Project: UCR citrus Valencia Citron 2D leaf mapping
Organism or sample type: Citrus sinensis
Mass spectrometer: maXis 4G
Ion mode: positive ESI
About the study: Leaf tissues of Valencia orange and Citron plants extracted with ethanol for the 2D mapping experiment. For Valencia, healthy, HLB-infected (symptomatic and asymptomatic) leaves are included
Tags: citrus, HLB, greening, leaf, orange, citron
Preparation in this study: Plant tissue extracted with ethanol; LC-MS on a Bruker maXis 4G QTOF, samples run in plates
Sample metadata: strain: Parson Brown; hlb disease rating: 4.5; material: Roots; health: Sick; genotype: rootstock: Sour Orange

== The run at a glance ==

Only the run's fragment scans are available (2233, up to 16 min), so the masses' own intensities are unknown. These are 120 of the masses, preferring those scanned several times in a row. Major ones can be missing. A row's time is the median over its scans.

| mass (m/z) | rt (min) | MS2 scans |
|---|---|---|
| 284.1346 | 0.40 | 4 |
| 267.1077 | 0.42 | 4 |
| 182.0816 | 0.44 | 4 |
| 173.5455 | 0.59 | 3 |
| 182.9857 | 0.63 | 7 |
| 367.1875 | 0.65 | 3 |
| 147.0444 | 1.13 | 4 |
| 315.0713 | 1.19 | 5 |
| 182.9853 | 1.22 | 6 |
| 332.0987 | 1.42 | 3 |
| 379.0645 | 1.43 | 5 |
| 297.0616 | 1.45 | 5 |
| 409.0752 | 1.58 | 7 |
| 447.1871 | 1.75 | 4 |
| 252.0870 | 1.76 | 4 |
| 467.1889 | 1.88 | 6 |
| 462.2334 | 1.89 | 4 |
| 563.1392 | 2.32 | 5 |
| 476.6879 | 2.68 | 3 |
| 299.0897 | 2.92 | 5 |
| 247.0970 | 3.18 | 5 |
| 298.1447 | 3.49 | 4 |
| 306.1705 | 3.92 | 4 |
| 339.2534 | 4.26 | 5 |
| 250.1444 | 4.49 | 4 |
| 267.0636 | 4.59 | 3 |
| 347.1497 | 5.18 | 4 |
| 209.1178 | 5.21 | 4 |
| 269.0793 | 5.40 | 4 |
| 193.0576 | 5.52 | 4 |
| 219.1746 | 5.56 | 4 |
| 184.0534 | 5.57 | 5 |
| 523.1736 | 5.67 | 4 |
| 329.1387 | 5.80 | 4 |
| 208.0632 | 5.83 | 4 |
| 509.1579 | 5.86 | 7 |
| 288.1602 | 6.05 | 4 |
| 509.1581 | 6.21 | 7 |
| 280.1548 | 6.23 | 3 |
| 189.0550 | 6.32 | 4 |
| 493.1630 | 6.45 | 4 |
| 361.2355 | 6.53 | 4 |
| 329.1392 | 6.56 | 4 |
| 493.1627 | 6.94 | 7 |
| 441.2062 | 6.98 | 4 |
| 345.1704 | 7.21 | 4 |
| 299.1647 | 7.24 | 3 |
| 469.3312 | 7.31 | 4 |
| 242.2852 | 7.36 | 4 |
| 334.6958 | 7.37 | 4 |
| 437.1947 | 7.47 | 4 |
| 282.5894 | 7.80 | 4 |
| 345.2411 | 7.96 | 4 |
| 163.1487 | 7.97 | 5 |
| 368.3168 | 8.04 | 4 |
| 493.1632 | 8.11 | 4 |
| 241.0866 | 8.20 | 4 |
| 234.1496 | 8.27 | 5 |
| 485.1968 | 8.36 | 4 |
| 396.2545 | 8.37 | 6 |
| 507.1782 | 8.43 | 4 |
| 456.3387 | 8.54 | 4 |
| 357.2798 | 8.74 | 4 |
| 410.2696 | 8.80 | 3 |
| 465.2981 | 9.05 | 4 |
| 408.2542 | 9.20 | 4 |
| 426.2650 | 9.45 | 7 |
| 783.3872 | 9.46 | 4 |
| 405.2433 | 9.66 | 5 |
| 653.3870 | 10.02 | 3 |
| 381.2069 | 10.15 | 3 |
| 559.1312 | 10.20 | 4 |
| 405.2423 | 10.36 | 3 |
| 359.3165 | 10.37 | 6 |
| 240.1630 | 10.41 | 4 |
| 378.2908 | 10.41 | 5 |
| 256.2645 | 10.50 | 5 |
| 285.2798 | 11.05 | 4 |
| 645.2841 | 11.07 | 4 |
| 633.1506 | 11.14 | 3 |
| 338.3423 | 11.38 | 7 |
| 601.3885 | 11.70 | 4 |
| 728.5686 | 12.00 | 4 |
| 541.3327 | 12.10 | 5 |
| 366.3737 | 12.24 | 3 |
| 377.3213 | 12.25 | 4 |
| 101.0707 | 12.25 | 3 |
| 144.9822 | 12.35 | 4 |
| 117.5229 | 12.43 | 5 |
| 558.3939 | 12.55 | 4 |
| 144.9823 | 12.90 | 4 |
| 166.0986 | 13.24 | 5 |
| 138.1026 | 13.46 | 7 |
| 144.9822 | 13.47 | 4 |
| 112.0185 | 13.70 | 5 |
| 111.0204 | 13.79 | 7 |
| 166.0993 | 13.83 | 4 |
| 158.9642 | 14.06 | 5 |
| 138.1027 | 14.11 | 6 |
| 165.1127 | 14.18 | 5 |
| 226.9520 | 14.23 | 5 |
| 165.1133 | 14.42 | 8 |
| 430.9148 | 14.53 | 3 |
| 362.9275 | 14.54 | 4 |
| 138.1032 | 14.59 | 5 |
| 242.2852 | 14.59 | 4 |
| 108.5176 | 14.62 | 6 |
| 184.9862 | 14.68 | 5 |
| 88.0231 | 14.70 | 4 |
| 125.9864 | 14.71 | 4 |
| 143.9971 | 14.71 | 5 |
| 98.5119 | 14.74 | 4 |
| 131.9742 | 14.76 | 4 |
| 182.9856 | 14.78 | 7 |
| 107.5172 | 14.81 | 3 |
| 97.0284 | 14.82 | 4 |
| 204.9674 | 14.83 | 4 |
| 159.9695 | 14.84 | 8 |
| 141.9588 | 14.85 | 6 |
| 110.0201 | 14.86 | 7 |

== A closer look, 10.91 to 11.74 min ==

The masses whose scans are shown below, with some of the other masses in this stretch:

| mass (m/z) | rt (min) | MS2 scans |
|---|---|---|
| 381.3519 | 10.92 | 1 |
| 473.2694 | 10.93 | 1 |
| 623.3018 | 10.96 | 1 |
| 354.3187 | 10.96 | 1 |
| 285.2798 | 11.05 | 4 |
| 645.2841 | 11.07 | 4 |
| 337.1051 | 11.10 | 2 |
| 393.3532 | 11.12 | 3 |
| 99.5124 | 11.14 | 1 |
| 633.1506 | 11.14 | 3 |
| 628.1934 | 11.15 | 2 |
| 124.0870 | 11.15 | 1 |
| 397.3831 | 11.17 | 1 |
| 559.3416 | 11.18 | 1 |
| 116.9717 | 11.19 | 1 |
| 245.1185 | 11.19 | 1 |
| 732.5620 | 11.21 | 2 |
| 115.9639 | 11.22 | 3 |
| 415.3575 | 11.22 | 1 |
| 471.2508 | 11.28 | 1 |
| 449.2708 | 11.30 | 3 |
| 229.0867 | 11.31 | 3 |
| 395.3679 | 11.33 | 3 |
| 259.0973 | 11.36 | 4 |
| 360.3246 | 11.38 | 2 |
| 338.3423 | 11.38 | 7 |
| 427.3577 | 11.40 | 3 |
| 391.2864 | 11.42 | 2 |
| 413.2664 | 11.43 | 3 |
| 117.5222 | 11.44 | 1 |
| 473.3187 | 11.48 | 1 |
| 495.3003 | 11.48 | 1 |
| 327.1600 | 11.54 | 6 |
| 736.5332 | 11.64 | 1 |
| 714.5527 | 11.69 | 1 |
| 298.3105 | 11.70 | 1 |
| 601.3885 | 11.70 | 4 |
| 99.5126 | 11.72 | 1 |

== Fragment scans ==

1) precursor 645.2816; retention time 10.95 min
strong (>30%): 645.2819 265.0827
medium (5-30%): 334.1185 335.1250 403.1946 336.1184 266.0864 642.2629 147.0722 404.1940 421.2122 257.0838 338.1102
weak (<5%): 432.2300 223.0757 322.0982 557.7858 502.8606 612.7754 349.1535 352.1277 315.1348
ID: Likely formula C39H42O7 ([M+Na]+, ion C39H42NaO7+). This ion alone may not settle the call.
Peak assignments:
  645.2819 C39H42NaO7+ (precursor)
  421.2122 C28H30NaO2+
  403.1946 C26H27O4+
  335.1250 C19H20NaO4+
  315.1348 C20H20NaO2+
  265.0827 C15H14NaO3+
  257.0838 C15H13O4+

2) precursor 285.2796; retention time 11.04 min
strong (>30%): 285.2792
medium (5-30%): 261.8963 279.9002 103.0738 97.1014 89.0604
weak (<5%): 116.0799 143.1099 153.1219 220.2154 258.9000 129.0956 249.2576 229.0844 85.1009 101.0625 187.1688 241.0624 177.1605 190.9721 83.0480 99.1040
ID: Best ion formula, uncertain: C18H37O2+. A better scan would help confirm this.

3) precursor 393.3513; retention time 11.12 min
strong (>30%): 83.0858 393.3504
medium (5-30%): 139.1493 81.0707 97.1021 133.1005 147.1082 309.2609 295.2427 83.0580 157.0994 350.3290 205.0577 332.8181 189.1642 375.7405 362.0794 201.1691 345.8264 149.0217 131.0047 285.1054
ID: Tentative formulas, best first: C29H45+, score 0.64. If C29H45+: assigned ions: 309.2609 C23H33+, 295.2427 C22H31+, 189.1642 C14H21+, 139.1493 C10H19+, 133.1005 C10H13+, 97.1021 C7H13+, 83.0858 C6H11+, 81.0707 C6H9+.

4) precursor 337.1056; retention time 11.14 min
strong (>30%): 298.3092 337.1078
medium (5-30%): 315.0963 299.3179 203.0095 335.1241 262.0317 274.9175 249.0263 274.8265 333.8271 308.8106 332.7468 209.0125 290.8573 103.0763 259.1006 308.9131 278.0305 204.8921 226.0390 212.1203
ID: Best ion formula, uncertain: C18H18NaO5+. A better scan would help confirm this. Some main peaks are unassigned, so the spectrum may be mixed.

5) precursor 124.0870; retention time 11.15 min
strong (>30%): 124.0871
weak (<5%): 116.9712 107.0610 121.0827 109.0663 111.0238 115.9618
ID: Best ion formula, uncertain: C6H10N3+.

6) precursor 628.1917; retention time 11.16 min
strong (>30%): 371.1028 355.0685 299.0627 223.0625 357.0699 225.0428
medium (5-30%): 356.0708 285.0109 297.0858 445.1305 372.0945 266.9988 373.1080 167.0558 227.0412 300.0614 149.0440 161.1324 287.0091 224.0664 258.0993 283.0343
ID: Best ion formula, uncertain: C27H34NO16+.
Peak assignments:
  445.1305 C26H21O7+
  372.0945 C15H18NO10+
  355.0685 C15H15O10+
  299.0627 C9H15O11+
  285.0109 C7H9O12+
  266.9988 C7H7O11+
  258.0993 C11H16NO6+
  227.0412 C6H11O9+
  223.0625 C11H11O5+
  167.0558 C5H11O6+
  161.1324 C12H17+
  149.0440 C5H9O5+

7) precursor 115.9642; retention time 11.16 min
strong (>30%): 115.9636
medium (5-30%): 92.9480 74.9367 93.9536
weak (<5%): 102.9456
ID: Likely nickel adduct ion: NiC2H4NO+.

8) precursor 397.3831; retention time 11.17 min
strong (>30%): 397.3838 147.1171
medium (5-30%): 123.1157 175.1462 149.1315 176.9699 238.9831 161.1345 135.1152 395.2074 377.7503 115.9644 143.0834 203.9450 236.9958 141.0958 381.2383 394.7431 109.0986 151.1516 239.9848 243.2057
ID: Best ion formula, uncertain: C29H49+.

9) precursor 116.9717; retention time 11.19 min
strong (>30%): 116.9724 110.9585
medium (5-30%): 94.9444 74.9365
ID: Reads as inorganic or metal-containing ion.

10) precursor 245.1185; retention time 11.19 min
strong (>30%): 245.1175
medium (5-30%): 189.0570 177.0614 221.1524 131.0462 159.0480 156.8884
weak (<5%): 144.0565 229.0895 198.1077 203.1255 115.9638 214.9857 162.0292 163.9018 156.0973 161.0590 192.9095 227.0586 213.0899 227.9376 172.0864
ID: Ion formula C15H17O3+; adduct and structure open. A better scan would help confirm this.

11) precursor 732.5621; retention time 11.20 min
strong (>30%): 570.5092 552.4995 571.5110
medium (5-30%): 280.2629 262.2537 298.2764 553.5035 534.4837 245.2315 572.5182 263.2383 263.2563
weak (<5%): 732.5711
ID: Likely formula C40H77NO10 ([M+H]+, ion C40H78NO10+).
Peak assignments:
  732.5711 C40H78NO10+ (precursor)
  570.5092 C34H68NO5+
  552.4995 C34H66NO4+
  298.2764 C18H36NO2+
  280.2629 C18H34NO+
  263.2383 C18H31O+
  262.2537 C18H32N+

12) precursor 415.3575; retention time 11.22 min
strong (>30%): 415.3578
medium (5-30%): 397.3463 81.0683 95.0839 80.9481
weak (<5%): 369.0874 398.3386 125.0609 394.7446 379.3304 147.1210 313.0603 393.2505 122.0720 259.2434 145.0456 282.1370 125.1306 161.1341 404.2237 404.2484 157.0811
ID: Best ion formula, uncertain: C28H47O2+.

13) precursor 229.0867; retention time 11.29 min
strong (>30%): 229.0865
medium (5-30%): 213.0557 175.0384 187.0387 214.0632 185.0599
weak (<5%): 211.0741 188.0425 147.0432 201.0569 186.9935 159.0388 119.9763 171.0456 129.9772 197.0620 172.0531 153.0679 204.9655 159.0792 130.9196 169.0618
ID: Ion formula C14H13O3+; adduct and structure open.
Peak assignments:
  229.0865 C14H13O3+ (precursor)
  213.0557 C13H9O3+
  211.0741 C14H11O2+
  201.0569 C12H9O3+
  197.0620 C13H9O2+
  187.0387 C11H7O3+
  185.0599 C12H9O2+
  175.0384 C10H7O3+
  171.0456 C11H7O2+
  147.0432 C9H7O2+

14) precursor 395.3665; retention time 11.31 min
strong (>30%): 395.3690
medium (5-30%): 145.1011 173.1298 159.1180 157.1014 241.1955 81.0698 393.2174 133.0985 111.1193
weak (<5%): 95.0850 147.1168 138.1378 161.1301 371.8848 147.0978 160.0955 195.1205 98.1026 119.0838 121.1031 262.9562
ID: Best ion formula, uncertain: C29H47+.

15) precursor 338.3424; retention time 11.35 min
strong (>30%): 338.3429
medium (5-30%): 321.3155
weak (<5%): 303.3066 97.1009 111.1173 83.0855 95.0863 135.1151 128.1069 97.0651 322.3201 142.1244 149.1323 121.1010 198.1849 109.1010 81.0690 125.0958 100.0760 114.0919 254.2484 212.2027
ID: Lipid FA 22:1 amide (C22H43NO, [M+H]+), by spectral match. (fatty acid amide).
Peak assignments:
  338.3429 C22H44NO+ (precursor)
  321.3155 C22H41O+
  303.3066 C22H39+
  254.2484 C16H32NO+
  212.2027 C13H26NO+
  198.1849 C12H24NO+
  149.1323 C11H17+
  142.1244 C8H16NO+
  128.1069 C7H14NO+
  125.0958 C8H13O+
  121.1010 C9H13+
  114.0919 C6H12NO+
  111.1173 C8H15+
  109.1010 C8H13+
  100.0760 C5H10NO+
  97.1009 C7H13+
  97.0651 C6H9O+
  95.0863 C7H11+
  83.0855 C6H11+
  81.0690 C6H9+

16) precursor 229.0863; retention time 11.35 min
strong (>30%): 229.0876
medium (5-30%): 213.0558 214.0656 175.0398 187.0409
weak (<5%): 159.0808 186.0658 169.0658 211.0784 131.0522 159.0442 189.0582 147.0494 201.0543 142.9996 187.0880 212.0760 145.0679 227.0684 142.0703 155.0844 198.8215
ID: Ion formula C14H13O3+; adduct and structure open.
Peak assignments:
  229.0876 C14H13O3+ (precursor)
  213.0558 C13H9O3+
  201.0543 C12H9O3+
  187.0409 C11H7O3+
  175.0398 C10H7O3+
  169.0658 C12H9O+
  159.0808 C11H11O+
  159.0442 C10H7O2+
Candidates for C14H12O3 [M+H]+, with the chance of each:
  Seselin, CC1(C)C=Cc2c(ccc3ccc(=O)oc23)O1 0.32
  2-prop-1-en-2-yl-2,3-dihydrofuro[2,3-g]chromen-6-one, C=C(C)C1Cc2cc3oc(=O)ccc3cc2O1 0.10
  2,2-dimethylpyrano[3,2-h]chromen-9-one, CC1(C)C=Cc2ccc3ccc(=O)oc3c2O1 0.07
  none of these 0.51

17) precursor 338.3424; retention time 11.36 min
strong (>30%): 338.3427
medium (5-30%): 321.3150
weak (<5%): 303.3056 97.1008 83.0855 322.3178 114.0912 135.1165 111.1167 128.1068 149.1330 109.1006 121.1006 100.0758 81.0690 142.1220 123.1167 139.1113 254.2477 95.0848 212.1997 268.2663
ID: C22H43NO, seen as [M+H]+: FA 22:1 amide.
Peak assignments:
  338.3427 C22H44NO+ (precursor)
  321.3150 C22H41O+
  303.3056 C22H39+
  268.2663 C17H34NO+
  254.2477 C16H32NO+
  212.1997 C13H26NO+
  149.1330 C11H17+
  142.1220 C8H16NO+
  139.1113 C9H15O+
  135.1165 C10H15+
  128.1068 C7H14NO+
  123.1167 C9H15+
  121.1006 C9H13+
  114.0912 C6H12NO+
  111.1167 C8H15+
  109.1006 C8H13+
  100.0758 C5H10NO+
  97.1008 C7H13+
  95.0848 C7H11+
  83.0855 C6H11+
  81.0690 C6H9+

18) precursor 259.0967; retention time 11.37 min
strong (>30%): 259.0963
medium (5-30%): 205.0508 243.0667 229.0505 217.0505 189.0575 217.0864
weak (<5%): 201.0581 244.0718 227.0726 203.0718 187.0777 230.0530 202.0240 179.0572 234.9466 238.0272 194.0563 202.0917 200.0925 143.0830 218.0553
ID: Ion formula C15H15O4+; adduct and structure open.
Peak assignments:
  259.0963 C15H15O4+ (precursor)
  243.0667 C14H11O4+
  229.0505 C13H9O4+
  227.0726 C14H11O3+
  217.0864 C13H13O3+
  217.0505 C12H9O4+
  205.0508 C11H9O4+
  203.0718 C12H11O3+
  187.0777 C12H11O2+

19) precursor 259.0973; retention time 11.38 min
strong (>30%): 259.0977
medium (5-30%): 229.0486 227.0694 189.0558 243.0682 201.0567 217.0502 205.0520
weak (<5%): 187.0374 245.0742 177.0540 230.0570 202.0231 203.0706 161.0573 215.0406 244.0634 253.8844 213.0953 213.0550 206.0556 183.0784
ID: Ion formula C15H15O4+; adduct and structure open.
Peak assignments:
  259.0977 C15H15O4+ (precursor)
  243.0682 C14H11O4+
  229.0486 C13H9O4+
  227.0694 C14H11O3+
  217.0502 C12H9O4+
  213.0550 C13H9O3+
  205.0520 C11H9O4+
  203.0706 C12H11O3+
  201.0567 C12H9O3+
  189.0558 C11H9O3+
  177.0540 C10H9O3+

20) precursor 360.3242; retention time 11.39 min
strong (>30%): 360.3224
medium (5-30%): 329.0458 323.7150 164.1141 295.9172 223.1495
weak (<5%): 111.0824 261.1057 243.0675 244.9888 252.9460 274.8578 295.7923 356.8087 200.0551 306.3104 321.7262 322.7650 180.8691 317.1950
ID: Elutes with scan 15, and the two masses fit one molecule, C22H43NO, as [M+H]+ there and [M+Na]+ here. That would make the ion C22H43NNaO+.

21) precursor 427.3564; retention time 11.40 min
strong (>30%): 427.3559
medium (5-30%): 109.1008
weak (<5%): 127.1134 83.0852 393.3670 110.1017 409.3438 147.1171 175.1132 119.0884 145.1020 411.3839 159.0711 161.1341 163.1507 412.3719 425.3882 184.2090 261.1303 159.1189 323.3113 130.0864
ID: Best ion formula, uncertain: C29H47O2+.
Peak assignments:
  427.3559 C29H47O2+ (precursor)
  175.1132 C12H15O+
  161.1341 C12H17+
  147.1171 C11H15+
  145.1020 C11H13+
  127.1134 C8H15O+
  109.1008 C8H13+
  83.0852 C6H11+

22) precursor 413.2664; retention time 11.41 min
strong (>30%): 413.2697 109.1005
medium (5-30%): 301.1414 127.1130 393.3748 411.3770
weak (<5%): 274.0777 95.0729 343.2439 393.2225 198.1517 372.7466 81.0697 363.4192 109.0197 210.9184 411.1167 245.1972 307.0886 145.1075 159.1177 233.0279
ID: Best ion formula, uncertain: C24H38NaO4+.
Peak assignments:
  413.2697 C24H38NaO4+ (precursor)
  301.1414 C16H22NaO4+
  159.1177 C12H15+
  127.1130 C8H15O+
  81.0697 C6H9+
Candidates for C24H38O4 [M+Na]+, with the chance of each:
  Diisooctyl phthalate, CC(C)CCCCCOC(=O)c1ccccc1C(=O)OCCCCCC(C)C 0.10
  none of these 0.90

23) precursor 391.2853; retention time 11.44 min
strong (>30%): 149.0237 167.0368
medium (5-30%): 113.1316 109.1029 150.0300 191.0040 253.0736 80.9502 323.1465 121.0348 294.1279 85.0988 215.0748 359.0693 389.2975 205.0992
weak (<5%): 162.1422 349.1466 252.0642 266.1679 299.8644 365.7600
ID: Likely formula C24H38O4 ([M+H]+, ion C24H39O4+). Likely class: Benzene and substituted derivatives.
Peak assignments:
  149.0237 C8H5O3+
  113.1316 C8H17+
  109.1029 C8H13+

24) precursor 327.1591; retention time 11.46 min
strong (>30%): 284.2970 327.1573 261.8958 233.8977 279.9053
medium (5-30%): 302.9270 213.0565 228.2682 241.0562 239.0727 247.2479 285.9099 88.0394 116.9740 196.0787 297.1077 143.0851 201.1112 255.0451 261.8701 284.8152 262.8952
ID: Best ion formula, uncertain: C20H23O4+. A better scan would help confirm this. Some main peaks are unassigned, so the spectrum may be mixed.

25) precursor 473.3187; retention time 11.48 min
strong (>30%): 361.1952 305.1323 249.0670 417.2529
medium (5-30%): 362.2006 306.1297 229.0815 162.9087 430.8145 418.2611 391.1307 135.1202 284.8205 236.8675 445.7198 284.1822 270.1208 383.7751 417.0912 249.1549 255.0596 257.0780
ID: Likely formula C29H45O3P ([M+H]+, ion C29H46O3P+). Likely class: Benzene and substituted derivatives.
Peak assignments:
  417.2529 C25H38O3P+
  361.1952 C21H30O3P+
  305.1323 C17H22O3P+
  249.0670 C13H14O3P+
Candidates for C29H45O3P [M+H]+, with the chance of each:
  CC(C)(C)c1ccc(OP(C)(=O)Oc2ccc(C(C)(C)C)cc2C(C)(C)C)c(C(C)(C)C)c1 0.25
  bis(2,4-ditert-butylphenyl) methyl phosphite, COP(Oc1ccc(C(C)(C)C)cc1C(C)(C)C)Oc1ccc(C(C)(C)C)cc1C(C)(C)C 0.14
  Cc1cc(C(C)(C)C)c(OP(O)Oc2ccc(C(C)(C)C)cc2C(C)(C)C)c(C(C)(C)C)c1 0.11
  none of these 0.50

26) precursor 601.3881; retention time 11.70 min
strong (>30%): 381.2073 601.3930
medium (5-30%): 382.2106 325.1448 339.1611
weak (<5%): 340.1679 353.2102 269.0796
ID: Best ion formula, uncertain: C39H53O5+.
Peak assignments:
  601.3930 C39H53O5+ (precursor)
  381.2073 C24H29O4+
  353.2102 C23H29O3+
  339.1611 C21H23O4+
  325.1448 C20H21O4+
  269.0796 C16H13O4+

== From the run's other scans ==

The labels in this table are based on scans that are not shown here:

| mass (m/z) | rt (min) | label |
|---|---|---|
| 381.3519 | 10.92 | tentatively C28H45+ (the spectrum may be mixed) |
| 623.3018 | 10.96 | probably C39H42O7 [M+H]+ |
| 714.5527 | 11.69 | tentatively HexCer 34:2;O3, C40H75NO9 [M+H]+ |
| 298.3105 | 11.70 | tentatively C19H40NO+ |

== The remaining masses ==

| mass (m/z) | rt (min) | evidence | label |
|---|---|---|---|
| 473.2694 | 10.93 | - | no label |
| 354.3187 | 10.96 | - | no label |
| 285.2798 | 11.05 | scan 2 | tentatively C18H37O2+ |
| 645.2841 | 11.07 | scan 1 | probably C39H42O7 [M+Na]+ |
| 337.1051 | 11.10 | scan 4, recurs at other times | tentatively C18H18NaO5+ (the spectrum may be mixed) (perhaps background, or a peak's tail) |
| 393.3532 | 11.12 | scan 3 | no label |
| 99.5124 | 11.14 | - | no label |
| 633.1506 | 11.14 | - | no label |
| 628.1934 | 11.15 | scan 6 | tentatively C27H34NO16+ |
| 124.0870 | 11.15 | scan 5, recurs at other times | tentatively C6H10N3+ (perhaps background, or a peak's tail) |
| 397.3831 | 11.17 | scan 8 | tentatively C29H49+ |
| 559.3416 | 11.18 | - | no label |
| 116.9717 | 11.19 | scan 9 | probably an inorganic or metal-containing ion |
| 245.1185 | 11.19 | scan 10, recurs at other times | probably C15H17O3+ (perhaps background, or a peak's tail) |
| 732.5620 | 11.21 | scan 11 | probably C40H77NO10 [M+H]+ |
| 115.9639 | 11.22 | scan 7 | probably a nickel adduct ion |
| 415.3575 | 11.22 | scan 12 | tentatively C28H47O2+ |
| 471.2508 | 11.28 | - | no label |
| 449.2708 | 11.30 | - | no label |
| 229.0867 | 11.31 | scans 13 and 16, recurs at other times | C14H13O3+ (perhaps background, or a peak's tail) |
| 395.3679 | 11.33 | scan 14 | tentatively C29H47+ |
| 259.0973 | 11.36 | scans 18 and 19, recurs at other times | C15H15O4+ (perhaps background, or a peak's tail) |
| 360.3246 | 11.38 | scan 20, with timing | probably [M+Na]+ of the molecule that gives 338.3423 (putatively FA 22:1 amide), usually a lab contaminant |
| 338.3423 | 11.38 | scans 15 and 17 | putatively FA 22:1 amide, C22H43NO [M+H]+, usually a lab contaminant |
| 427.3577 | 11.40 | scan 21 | tentatively C29H47O2+ |
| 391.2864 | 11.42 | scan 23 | probably C24H38O4 [M+H]+ |
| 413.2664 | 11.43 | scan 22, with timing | probably [M+Na]+ of the molecule that gives 391.2864 (C24H38O4) |
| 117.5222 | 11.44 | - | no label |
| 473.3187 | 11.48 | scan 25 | probably C29H45O3P [M+H]+ |
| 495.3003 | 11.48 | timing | probably [M+Na]+ of the molecule that gives 473.3187 (C29H45O3P) |
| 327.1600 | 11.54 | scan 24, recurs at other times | tentatively C20H23O4+ (the spectrum may be mixed) (perhaps background, or a peak's tail) |
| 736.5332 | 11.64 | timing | probably [M+Na]+ of the molecule that gives 714.5527 (tentatively HexCer 34:2;O3) |
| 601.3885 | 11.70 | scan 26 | tentatively C39H53O5+ |
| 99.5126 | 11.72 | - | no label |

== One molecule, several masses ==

- At 11.38 min, 2 masses probably come from one molecule, putatively FA 22:1 amide (C22H43NO), usually a lab contaminant: 338.3423 [M+H]+ and 360.3246 [M+Na]+.
- At 11.42 min, 2 masses probably come from one molecule, C24H38O4: 391.2864 [M+H]+ and 413.2664 [M+Na]+.
- At 11.48 min, 2 masses probably come from one molecule, C29H45O3P: 473.3187 [M+H]+ and 495.3003 [M+Na]+.
- At 11.69 min, 2 masses probably come from one molecule, tentatively HexCer 34:2;O3 (C40H75NO9): 714.5527 [M+H]+ and 736.5332 [M+Na]+.